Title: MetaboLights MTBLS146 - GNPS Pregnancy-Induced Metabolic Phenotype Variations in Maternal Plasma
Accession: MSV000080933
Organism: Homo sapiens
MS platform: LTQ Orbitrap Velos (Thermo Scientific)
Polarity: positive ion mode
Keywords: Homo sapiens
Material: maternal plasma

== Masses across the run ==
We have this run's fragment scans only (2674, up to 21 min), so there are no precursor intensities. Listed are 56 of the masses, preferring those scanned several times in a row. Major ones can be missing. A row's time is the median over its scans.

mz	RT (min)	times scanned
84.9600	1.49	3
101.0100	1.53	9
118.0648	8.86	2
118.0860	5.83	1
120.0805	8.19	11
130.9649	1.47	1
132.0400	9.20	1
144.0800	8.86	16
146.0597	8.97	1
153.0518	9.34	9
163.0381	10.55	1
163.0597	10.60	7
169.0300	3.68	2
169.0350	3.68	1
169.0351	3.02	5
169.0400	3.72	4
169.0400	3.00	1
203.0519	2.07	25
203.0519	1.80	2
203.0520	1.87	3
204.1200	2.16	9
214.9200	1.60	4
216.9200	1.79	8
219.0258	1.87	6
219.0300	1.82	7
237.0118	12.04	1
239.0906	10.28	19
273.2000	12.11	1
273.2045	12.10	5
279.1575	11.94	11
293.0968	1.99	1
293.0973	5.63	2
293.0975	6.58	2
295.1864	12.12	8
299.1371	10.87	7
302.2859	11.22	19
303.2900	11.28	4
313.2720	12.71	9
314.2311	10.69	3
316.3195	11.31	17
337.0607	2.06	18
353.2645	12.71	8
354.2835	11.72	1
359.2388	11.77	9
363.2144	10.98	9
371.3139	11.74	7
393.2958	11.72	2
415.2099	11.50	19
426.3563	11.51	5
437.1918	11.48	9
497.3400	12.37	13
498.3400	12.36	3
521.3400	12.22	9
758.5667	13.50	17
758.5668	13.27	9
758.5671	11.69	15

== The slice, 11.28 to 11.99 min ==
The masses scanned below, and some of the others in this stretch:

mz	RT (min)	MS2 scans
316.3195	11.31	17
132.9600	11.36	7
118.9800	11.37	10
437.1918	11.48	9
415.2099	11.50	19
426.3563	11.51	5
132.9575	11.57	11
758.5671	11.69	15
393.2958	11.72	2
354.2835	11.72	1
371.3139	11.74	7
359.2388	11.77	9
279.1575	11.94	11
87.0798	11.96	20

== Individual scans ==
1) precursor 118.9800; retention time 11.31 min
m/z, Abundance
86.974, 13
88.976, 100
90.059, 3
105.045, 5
Likely inorganic or metal-containing ion. This scan alone may not settle the call. Estimated probability 0.78.

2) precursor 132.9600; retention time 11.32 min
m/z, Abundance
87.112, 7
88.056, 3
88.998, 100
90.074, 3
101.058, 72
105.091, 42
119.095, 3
Likely inorganic or metal-containing ion. This scan alone may not settle the call. Estimated probability 0.78.

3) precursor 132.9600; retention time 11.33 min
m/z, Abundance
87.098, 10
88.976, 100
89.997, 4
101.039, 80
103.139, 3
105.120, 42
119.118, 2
Likely inorganic or metal-containing ion. This scan alone may not settle the call. Estimated probability 0.78.

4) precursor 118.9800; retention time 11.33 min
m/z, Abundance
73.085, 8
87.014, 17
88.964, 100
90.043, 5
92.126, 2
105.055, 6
Likely inorganic or metal-containing ion. This scan alone may not settle the call. Estimated probability 0.78.

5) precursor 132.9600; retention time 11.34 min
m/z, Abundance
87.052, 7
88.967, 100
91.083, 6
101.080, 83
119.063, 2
Likely inorganic or metal-containing ion. This scan alone may not settle the call. Estimated probability 0.78.

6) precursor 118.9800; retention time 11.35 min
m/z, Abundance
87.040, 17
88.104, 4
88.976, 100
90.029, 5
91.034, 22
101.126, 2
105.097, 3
Likely inorganic or metal-containing ion. This scan alone may not settle the call. Estimated probability 0.78.

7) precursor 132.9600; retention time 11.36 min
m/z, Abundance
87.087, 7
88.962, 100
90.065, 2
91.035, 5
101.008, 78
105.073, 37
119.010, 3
Likely inorganic or metal-containing ion. This scan alone may not settle the call. Estimated probability 0.78.

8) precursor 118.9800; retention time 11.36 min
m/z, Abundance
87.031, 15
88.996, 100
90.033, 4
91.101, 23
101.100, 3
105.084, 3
Likely inorganic or metal-containing ion. This scan alone may not settle the call. Estimated probability 0.78.

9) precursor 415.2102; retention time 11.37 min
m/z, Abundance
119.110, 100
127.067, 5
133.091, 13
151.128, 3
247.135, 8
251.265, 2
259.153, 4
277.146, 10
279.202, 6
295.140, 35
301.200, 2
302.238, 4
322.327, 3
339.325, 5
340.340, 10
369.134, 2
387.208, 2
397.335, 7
Best ion formula, uncertain: C22H32NaO6+. This scan alone may not settle the call. Much of the strong signal is not assigned to this ion.

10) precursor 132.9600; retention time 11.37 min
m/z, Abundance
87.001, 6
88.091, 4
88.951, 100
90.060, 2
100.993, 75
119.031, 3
Likely inorganic or metal-containing ion. This scan alone may not settle the call. Estimated probability 0.78.

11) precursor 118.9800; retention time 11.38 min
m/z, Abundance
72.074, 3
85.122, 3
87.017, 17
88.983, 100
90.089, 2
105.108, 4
Likely inorganic or metal-containing ion. This scan alone may not settle the call. Estimated probability 0.78.

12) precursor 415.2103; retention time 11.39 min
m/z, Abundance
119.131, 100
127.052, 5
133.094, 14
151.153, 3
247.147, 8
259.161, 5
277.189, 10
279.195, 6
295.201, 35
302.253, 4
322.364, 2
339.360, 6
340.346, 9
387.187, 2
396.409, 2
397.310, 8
Best ion formula, uncertain: C24H31O6+. This scan alone may not settle the call. Much of the strong signal is not assigned to this ion.

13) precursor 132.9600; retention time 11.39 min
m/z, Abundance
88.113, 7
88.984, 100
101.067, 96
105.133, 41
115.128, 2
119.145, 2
Likely inorganic or metal-containing ion. This scan alone may not settle the call. Estimated probability 0.78.

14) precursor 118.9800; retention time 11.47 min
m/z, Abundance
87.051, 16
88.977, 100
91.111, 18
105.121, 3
Likely inorganic or metal-containing ion. This scan alone may not settle the call. Estimated probability 0.78.

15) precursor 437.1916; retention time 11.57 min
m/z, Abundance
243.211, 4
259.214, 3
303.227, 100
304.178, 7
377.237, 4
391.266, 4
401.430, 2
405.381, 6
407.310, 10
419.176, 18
Best ion formula, uncertain: C24H30NaO6+. Another ion of the same compound would help confirm this. Much of the strong signal is not assigned to this ion.

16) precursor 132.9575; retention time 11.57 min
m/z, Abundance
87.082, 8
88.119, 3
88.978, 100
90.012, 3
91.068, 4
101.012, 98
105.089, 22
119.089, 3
Likely inorganic or metal-containing ion. This scan alone may not settle the call. Estimated probability 0.64.

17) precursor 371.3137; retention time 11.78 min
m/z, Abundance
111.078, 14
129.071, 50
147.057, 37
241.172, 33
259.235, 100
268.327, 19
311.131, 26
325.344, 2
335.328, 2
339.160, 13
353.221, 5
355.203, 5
Best ion formula, uncertain: C22H43O4+. This scan alone may not settle the call. Much of the strong signal is not assigned to this ion.

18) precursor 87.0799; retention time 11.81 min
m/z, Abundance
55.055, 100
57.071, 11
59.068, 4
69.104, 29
Ion C5H11O+, likely [M+H]+ of C5H10O; structure open. This scan alone may not settle the call. Estimated probability 0.91.
Ranked candidates for C5H10O [M+H]+:
Pentanal, CCCCC=O: 0.06
2-Pentanone, CCCC(C)=O: 0.05
Isovaleraldehyde, CC(C)CC=O: 0.04
none of these: 0.85

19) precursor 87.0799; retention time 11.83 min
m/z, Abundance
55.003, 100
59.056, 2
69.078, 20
Best ion formula, uncertain: C5H11O+. This scan alone may not settle the call. Much of the strong signal is not assigned to this ion.

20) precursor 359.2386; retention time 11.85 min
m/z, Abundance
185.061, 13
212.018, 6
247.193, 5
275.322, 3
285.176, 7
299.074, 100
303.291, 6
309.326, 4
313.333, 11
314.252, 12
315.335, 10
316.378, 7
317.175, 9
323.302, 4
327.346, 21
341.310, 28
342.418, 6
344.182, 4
Likely siloxane background ion. This scan alone may not settle the call. Estimated probability 0.93.

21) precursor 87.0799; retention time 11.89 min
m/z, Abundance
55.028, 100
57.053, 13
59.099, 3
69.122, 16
Composition C5H11O+; not identified further. This scan alone may not settle the call. Much of the strong signal is not assigned to this ion.

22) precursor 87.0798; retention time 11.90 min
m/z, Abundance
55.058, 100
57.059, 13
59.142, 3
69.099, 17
Best ion formula, uncertain: C5H11O+. This scan alone may not settle the call. Much of the strong signal is not assigned to this ion.

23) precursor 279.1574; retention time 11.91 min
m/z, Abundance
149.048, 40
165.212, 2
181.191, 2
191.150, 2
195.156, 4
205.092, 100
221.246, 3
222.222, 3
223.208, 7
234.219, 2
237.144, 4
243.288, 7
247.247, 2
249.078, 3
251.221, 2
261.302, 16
Best ion formula, uncertain: C16H23O4+. This scan alone may not settle the call. Much of the strong signal is not assigned to this ion.

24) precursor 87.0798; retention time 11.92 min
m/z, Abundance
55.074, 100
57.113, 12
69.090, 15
Best ion formula, uncertain: C5H11O+. This scan alone may not settle the call. Much of the strong signal is not assigned to this ion.

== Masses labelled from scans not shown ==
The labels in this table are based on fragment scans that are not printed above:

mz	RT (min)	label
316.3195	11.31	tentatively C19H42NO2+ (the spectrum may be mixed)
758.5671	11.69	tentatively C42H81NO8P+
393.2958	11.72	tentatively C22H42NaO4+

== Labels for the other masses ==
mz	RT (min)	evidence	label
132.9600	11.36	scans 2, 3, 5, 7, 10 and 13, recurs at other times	probably an inorganic or metal-containing ion (perhaps background, or a peak's tail)
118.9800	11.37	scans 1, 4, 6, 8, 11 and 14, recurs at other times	probably an inorganic or metal-containing ion (perhaps background, or a peak's tail)
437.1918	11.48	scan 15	tentatively C24H30NaO6+ (the spectrum may be mixed)
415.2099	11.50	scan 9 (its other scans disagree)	tentatively C22H32NaO6+ (the spectrum may be mixed)
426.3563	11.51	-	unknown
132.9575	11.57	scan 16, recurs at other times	probably an inorganic or metal-containing ion (perhaps background, or a peak's tail)
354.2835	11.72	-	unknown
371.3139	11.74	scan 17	tentatively C22H43O4+ (the spectrum may be mixed)
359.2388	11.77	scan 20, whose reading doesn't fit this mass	unknown
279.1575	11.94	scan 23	tentatively C16H23O4+ (the spectrum may be mixed)
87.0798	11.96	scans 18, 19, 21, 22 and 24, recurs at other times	probably C5H10O [M+H]+ (perhaps background, or a peak's tail)